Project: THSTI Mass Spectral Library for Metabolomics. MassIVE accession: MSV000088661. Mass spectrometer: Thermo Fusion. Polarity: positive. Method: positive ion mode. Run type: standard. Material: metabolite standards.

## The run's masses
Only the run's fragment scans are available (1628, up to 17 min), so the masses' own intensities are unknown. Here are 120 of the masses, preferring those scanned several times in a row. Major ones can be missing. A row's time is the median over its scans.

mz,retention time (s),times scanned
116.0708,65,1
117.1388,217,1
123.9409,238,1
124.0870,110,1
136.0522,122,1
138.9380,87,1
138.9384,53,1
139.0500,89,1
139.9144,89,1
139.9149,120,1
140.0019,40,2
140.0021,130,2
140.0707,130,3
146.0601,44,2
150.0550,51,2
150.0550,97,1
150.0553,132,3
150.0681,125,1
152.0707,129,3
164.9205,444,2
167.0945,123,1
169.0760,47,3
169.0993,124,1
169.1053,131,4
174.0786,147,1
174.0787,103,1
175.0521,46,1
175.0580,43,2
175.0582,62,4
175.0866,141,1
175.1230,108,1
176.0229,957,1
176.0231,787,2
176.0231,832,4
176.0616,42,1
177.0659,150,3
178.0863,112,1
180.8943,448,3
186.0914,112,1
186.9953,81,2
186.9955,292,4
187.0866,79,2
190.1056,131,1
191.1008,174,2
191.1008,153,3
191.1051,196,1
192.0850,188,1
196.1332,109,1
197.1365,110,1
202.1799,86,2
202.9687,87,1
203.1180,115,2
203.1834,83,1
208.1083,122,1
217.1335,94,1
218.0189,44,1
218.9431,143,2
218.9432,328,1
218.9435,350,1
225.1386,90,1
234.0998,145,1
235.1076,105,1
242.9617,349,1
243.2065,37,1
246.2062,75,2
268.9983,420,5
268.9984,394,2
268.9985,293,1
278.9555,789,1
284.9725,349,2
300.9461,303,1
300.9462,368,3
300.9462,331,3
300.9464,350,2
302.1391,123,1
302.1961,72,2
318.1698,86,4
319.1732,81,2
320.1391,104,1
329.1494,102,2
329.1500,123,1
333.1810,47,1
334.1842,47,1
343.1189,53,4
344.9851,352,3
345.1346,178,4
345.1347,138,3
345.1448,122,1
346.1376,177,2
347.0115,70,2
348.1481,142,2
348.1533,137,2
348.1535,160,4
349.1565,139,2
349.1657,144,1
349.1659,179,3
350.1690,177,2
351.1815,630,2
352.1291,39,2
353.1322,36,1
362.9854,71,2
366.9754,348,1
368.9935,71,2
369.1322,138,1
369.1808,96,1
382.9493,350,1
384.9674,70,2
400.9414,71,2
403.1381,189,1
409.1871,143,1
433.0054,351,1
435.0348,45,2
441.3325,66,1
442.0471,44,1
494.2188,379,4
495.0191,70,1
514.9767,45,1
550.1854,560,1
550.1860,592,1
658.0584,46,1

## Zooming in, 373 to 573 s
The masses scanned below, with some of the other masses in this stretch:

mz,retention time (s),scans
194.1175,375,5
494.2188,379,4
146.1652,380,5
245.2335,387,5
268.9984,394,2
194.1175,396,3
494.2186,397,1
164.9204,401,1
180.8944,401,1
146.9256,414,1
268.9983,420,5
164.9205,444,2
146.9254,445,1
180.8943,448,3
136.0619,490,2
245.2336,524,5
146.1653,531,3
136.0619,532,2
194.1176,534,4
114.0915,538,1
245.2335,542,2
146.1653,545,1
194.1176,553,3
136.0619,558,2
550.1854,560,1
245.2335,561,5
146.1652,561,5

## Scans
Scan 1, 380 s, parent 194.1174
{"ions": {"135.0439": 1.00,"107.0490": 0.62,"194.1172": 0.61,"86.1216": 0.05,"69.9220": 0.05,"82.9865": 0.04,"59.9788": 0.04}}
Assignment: Composition C11H16NO2+; not identified further. Confidence 0.99.
Assigned peaks:
  107.0490 C7H7O+
  135.0439 C8H7O2+
  194.1172 precursor

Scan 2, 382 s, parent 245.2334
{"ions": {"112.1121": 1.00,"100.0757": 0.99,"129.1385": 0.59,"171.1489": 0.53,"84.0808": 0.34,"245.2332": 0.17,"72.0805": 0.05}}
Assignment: Putatively N1-acetylspermine (C12H28N4O, [M+H]+): CC(=O)NCCCNCCCCNCCCN.
Assigned peaks:
  84.0808 C5H10N+
  100.0757 C5H10NO+ (*CCCNC(C)=O)
  112.1121 C7H14N+
  129.1385 C7H17N2+ (*CCCCNCCCN)
  171.1489 C9H19N2O+ (*CCCCNCCCNC(C)=O)
  245.2332 precursor

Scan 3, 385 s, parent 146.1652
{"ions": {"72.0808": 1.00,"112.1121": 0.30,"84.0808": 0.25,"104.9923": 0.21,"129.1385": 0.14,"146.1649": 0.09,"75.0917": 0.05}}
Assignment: Neutral formula C7H19N3 ([M+H]+); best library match spermidine, SMILES NCCCCNCCCN.
Assigned peaks:
  72.0808 C4H10N+ (*CCCCN)
  75.0917 C3H11N2+
  129.1385 C7H17N2+
  146.1649 precursor

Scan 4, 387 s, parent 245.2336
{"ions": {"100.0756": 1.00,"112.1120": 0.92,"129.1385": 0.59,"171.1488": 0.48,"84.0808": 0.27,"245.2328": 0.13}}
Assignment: [M+H]+, C12H28N4O, C(CNCCCCNCCCN)CNC(C)=O, N1-acetylspermine [level 2].
Assigned peaks:
  84.0808 C5H10N+
  100.0756 C5H10NO+ (*CCCNC(C)=O)
  112.1120 C7H14N+
  129.1385 C7H17N2+ (*CCCCNCCCN)
  171.1488 C9H19N2O+ (*CCCCNCCCNC(C)=O)
  245.2328 precursor

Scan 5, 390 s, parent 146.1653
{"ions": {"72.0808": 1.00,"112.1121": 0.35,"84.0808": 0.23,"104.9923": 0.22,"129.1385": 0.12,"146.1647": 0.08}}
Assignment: C7H19N3, seen as [M+H]+. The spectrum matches spermidine, C(CN)CNCCCCN (MSI level 2).
Assigned peaks:
  72.0808 C4H10N+ (*CCCCN)
  129.1385 C7H17N2+
  146.1647 precursor

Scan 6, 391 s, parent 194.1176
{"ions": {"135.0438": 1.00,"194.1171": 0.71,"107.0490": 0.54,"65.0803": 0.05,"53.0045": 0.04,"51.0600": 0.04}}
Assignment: Composition C11H16NO2+; not identified further. Confidence 0.99.
Assigned peaks:
  107.0490 C7H7O+
  135.0438 C8H7O2+
  194.1171 precursor

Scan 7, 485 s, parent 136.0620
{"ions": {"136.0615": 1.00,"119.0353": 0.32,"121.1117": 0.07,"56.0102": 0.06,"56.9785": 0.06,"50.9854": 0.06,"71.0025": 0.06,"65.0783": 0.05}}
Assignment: Composition C5H6N5+; not identified further.

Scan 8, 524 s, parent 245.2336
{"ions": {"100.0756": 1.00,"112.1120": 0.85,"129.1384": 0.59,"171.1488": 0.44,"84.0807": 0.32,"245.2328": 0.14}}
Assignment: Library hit: N1-acetylspermine; C12H28N4O; [M+H]+; CC(=O)NCCCNCCCCNCCCN. Regioisomers cannot be ruled out by MS2.
Assigned peaks:
  84.0807 C5H10N+
  100.0756 C5H10NO+ (*CCCNC(C)=O)
  112.1120 C7H14N+
  129.1384 C7H17N2+ (*CCCCNCCCN)
  171.1488 C9H19N2O+ (*CCCCNCCCNC(C)=O)
  245.2328 precursor

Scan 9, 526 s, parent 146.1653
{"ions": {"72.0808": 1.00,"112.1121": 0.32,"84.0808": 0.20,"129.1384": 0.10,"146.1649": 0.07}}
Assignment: C7H19N3, seen as [M+H]+. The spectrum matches spermidine, NCCCCNCCCN (MSI level 2).
Assigned peaks:
  72.0808 C4H10N+ (*CCCCN)
  129.1384 C7H17N2+
  146.1649 precursor

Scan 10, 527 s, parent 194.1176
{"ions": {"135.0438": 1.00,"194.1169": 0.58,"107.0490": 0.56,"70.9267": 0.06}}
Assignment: Composition C11H16NO2+; not identified further. Confidence 0.99.
Assigned peaks:
  107.0490 C7H7O+
  135.0438 C8H7O2+
  194.1169 precursor

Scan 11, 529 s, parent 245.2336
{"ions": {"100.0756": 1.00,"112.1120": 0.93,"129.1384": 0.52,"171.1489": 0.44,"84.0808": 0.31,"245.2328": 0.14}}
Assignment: N1-acetylspermine, C12H28N4O, [M+H]+, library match (level 2). SMILES CC(=O)NCCCNCCCCNCCCN Stereochemistry is not determined.
Assigned peaks:
  84.0808 C5H10N+
  100.0756 C5H10NO+ (*CCCNC(C)=O)
  112.1120 C7H14N+
  129.1384 C7H17N2+ (*CCCCNCCCN)
  171.1489 C9H19N2O+ (*CCCCNCCCNC(C)=O)
  245.2328 precursor

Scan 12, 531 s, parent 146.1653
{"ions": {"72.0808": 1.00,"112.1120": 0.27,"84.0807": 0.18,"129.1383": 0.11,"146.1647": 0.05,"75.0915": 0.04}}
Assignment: Neutral formula C7H19N3 ([M+H]+); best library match spermidine, SMILES NCCCCNCCCN.
Assigned peaks:
  72.0808 C4H10N+ (*CCCCN)
  75.0915 C3H11N2+
  129.1383 C7H17N2+
  146.1647 precursor

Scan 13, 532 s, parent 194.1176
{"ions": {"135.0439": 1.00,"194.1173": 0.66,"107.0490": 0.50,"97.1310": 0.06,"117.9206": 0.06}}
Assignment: Composition C11H16NO2+; not identified further. Confidence 0.99.
Assigned peaks:
  107.0490 C7H7O+
  135.0439 C8H7O2+
  194.1173 precursor

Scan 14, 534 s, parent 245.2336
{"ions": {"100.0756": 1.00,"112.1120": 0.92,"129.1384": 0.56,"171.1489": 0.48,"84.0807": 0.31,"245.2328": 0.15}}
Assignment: Putatively N1-acetylspermine (C12H28N4O, [M+H]+): CC(=O)NCCCNCCCCNCCCN.
Assigned peaks:
  84.0807 C5H10N+
  100.0756 C5H10NO+ (*CCCNC(C)=O)
  112.1120 C7H14N+
  129.1384 C7H17N2+ (*CCCCNCCCN)
  171.1489 C9H19N2O+ (*CCCCNCCCNC(C)=O)
  245.2328 precursor

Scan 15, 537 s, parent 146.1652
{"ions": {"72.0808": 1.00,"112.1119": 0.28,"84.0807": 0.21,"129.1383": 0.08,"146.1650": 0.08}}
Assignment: C7H19N3, seen as [M+H]+. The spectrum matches spermidine, NCCCCNCCCN (MSI level 2). Isomers are not excluded.
Assigned peaks:
  72.0808 C4H10N+ (*CCCCN)
  129.1383 C7H17N2+
  146.1650 precursor

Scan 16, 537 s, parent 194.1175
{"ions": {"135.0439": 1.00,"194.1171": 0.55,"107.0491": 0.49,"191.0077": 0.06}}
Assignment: Composition C11H16NO2+; not identified further. Confidence 0.99.
Assigned peaks:
  107.0491 C7H7O+
  135.0439 C8H7O2+
  194.1171 precursor

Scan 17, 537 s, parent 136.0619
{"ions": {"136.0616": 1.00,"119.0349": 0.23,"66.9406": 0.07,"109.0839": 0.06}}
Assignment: Composition C5H6N5+; not identified further. Confidence 1.00.
Assigned peaks:
  119.0349 C5H3N4+
  136.0616 precursor

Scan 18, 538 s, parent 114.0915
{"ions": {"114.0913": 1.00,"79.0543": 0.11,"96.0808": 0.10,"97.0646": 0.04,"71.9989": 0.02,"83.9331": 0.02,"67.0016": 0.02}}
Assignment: Composition C6H12NO+; not identified further. Confidence 1.00.
Assigned peaks:
  79.0543 C6H7+
  96.0808 C6H10N+
  97.0646 C6H9O+
  114.0913 precursor

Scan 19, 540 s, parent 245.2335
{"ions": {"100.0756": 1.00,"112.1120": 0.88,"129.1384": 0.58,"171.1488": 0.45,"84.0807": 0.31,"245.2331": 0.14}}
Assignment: [M+H]+, C12H28N4O, CC(=O)NCCCNCCCCNCCCN, N1-acetylspermine [level 2].
Assigned peaks:
  84.0807 C5H10N+
  100.0756 C5H10NO+ (*CCCNC(C)=O)
  112.1120 C7H14N+
  129.1384 C7H17N2+ (*CCCCNCCCN)
  171.1488 C9H19N2O+ (*CCCCNCCCNC(C)=O)
  245.2331 precursor

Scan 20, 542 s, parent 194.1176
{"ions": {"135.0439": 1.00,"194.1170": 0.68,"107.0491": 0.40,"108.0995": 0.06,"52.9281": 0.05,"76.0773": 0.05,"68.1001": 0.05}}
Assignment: Composition C11H16NO2+; not identified further. Confidence 0.99.
Assigned peaks:
  107.0491 C7H7O+
  135.0439 C8H7O2+
  194.1170 precursor

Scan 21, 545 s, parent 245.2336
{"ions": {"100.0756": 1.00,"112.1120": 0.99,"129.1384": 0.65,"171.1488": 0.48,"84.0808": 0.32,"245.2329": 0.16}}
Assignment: Neutral formula C12H28N4O ([M+H]+); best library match N1-acetylspermine, SMILES CC(=O)NCCCNCCCCNCCCN.
Assigned peaks:
  84.0808 C5H10N+
  100.0756 C5H10NO+ (*CCCNC(C)=O)
  112.1120 C7H14N+
  129.1384 C7H17N2+ (*CCCCNCCCN)
  171.1488 C9H19N2O+ (*CCCCNCCCNC(C)=O)
  245.2329 precursor

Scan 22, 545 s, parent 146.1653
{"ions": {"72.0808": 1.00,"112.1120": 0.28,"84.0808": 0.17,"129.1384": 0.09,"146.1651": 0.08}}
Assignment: Neutral formula C7H19N3 ([M+H]+); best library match spermidine, SMILES C(N)CCCNCCCN.
Assigned peaks:
  72.0808 C4H10N+ (*CCCCN)
  129.1384 C7H17N2+
  146.1651 precursor

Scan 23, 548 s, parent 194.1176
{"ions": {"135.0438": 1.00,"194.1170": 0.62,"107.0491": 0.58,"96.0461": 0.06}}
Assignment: Composition C11H16NO2+; not identified further. Confidence 0.99.
Assigned peaks:
  107.0491 C7H7O+
  135.0438 C8H7O2+
  194.1170 precursor

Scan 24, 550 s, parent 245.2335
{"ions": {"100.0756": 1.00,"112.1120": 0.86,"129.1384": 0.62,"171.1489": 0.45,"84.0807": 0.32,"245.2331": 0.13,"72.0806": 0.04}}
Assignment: [M+H]+, C12H28N4O, CC(=O)NCCCNCCCCNCCCN, N1-acetylspermine [level 2].
Assigned peaks:
  84.0807 C5H10N+
  100.0756 C5H10NO+ (*CCCNC(C)=O)
  112.1120 C7H14N+
  129.1384 C7H17N2+ (*CCCCNCCCN)
  171.1489 C9H19N2O+ (*CCCCNCCCNC(C)=O)
  245.2331 precursor

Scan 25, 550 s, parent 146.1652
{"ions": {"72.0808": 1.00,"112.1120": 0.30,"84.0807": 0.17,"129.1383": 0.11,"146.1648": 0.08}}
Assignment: Level 2: spermidine | C7H19N3 | [M+H]+ | NCCCCNCCCN.
Assigned peaks:
  72.0808 C4H10N+ (*CCCCN)
  129.1383 C7H17N2+
  146.1648 precursor

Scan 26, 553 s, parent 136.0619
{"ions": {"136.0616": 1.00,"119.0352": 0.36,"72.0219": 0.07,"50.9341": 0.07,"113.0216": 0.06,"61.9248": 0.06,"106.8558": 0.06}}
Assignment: Composition C5H6N5+; not identified further. Confidence 1.00.
Assigned peaks:
  119.0352 C5H3N4+
  136.0616 precursor

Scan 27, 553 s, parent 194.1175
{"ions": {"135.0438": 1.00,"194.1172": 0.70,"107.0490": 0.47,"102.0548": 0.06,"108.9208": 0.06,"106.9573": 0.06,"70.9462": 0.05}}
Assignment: Composition C11H16NO2+; not identified further. Confidence 0.99.
Assigned peaks:
  102.0548 C4H8NO2+
  107.0490 C7H7O+
  135.0438 C8H7O2+
  194.1172 precursor

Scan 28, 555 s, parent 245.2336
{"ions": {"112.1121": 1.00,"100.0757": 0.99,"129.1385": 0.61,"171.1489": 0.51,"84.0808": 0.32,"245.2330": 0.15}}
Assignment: N1-acetylspermine, C12H28N4O, [M+H]+, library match (level 2). SMILES C(CN)CNCCCCNCCCNC(C)=O.
Assigned peaks:
  84.0808 C5H10N+
  100.0757 C5H10NO+ (*CCCNC(C)=O)
  112.1121 C7H14N+
  129.1385 C7H17N2+ (*CCCCNCCCN)
  171.1489 C9H19N2O+ (*CCCCNCCCNC(C)=O)
  245.2330 precursor

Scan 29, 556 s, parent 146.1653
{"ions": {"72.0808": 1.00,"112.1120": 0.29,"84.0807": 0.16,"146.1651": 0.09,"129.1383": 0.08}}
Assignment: spermidine, C7H19N3, [M+H]+, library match (level 2). SMILES NCCCCNCCCN.
Assigned peaks:
  72.0808 C4H10N+ (*CCCCN)
  129.1383 C7H17N2+
  146.1651 precursor

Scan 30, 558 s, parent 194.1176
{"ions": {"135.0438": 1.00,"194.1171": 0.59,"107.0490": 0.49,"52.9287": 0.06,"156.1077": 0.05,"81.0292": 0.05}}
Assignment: Composition C11H16NO2+; not identified further. Confidence 1.00.
Assigned peaks:
  107.0490 C7H7O+
  135.0438 C8H7O2+
  194.1171 precursor

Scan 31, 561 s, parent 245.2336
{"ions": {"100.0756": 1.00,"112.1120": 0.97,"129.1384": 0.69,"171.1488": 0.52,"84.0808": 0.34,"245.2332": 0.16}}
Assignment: Neutral formula C12H28N4O ([M+H]+); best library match N1-acetylspermine, SMILES CC(=O)NCCCNCCCCNCCCN.
Assigned peaks:
  84.0808 C5H10N+
  100.0756 C5H10NO+ (*CCCNC(C)=O)
  112.1120 C7H14N+
  129.1384 C7H17N2+ (*CCCCNCCCN)
  171.1488 C9H19N2O+ (*CCCCNCCCNC(C)=O)
  245.2332 precursor

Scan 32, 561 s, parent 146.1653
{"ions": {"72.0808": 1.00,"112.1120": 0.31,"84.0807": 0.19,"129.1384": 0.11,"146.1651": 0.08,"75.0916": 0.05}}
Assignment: [M+H]+ of spermidine (C7H19N3); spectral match. NCCCCNCCCN.
Assigned peaks:
  72.0808 C4H10N+ (*CCCCN)
  75.0916 C3H11N2+
  129.1384 C7H17N2+
  146.1651 precursor

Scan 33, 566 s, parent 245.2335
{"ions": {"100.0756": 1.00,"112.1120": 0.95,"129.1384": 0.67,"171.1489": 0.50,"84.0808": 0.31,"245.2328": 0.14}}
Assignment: Level 2: N1-acetylspermine | C12H28N4O | [M+H]+ | CC(=O)NCCCNCCCCNCCCN.
Assigned peaks:
  84.0808 C5H10N+
  100.0756 C5H10NO+ (*CCCNC(C)=O)
  112.1120 C7H14N+
  129.1384 C7H17N2+ (*CCCCNCCCN)
  171.1489 C9H19N2O+ (*CCCCNCCCNC(C)=O)
  245.2328 precursor

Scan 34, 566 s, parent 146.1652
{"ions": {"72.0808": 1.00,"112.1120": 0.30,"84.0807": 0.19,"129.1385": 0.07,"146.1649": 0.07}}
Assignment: [M+H]+, C7H19N3, NCCCCNCCCN, spermidine [level 2].
Assigned peaks:
  72.0808 C4H10N+ (*CCCCN)
  129.1385 C7H17N2+
  146.1649 precursor

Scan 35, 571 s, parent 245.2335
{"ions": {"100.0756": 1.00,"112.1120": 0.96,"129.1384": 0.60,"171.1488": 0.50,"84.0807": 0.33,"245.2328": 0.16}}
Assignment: Neutral formula C12H28N4O ([M+H]+); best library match N1-acetylspermine, SMILES CC(=O)NCCCNCCCCNCCCN.
Assigned peaks:
  84.0807 C5H10N+
  100.0756 C5H10NO+ (*CCCNC(C)=O)
  112.1120 C7H14N+
  129.1384 C7H17N2+ (*CCCCNCCCN)
  171.1488 C9H19N2O+ (*CCCCNCCCNC(C)=O)
  245.2328 precursor

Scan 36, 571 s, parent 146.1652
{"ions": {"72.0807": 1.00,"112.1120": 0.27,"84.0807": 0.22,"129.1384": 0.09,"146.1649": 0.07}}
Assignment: Level 2: spermidine | C7H19N3 | [M+H]+ | NCCCCNCCCN No standard was run, so an isomer is possible.
Assigned peaks:
  72.0807 C4H10N+ (*CCCCN)
  129.1384 C7H17N2+
  146.1649 precursor

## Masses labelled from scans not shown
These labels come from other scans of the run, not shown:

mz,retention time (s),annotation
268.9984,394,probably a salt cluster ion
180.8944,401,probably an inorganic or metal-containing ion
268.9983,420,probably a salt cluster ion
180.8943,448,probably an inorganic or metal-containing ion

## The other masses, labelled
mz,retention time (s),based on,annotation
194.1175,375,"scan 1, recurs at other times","C11H16NO2+ (perhaps background, or a peak's tail)"
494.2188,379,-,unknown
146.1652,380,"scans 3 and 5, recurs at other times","putatively spermidine, C7H19N3 [M+H]+ (perhaps background, or a peak's tail)"
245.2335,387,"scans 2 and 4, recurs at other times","putatively N1-acetylspermine, C12H28N4O [M+H]+ (perhaps background, or a peak's tail)"
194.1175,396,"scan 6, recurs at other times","C11H16NO2+ (perhaps background, or a peak's tail)"
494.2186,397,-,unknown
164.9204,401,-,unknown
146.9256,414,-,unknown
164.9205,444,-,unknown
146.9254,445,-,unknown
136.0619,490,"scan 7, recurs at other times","probably C5H6N5+ (perhaps background, or a peak's tail)"
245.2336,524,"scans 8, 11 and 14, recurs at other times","putatively N1-acetylspermine, C12H28N4O [M+H]+ (perhaps background, or a peak's tail)"
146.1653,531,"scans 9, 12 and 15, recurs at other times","putatively spermidine, C7H19N3 [M+H]+ (perhaps background, or a peak's tail)"
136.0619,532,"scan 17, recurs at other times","C5H6N5+ (perhaps background, or a peak's tail)"
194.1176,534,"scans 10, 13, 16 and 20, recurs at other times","C11H16NO2+ (perhaps background, or a peak's tail)"
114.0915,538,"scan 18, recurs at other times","C6H12NO+ (perhaps background, or a peak's tail)"
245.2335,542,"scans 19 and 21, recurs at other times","putatively N1-acetylspermine, C12H28N4O [M+H]+ (perhaps background, or a peak's tail)"
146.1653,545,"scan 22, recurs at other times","putatively spermidine, C7H19N3 [M+H]+ (perhaps background, or a peak's tail)"
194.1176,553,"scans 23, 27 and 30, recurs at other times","C11H16NO2+ (perhaps background, or a peak's tail)"
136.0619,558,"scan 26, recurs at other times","C5H6N5+ (perhaps background, or a peak's tail)"
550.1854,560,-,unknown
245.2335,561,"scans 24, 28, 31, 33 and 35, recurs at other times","putatively N1-acetylspermine, C12H28N4O [M+H]+ (perhaps background, or a peak's tail)"
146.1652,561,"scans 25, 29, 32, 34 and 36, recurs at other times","putatively spermidine, C7H19N3 [M+H]+ (perhaps background, or a peak's tail)"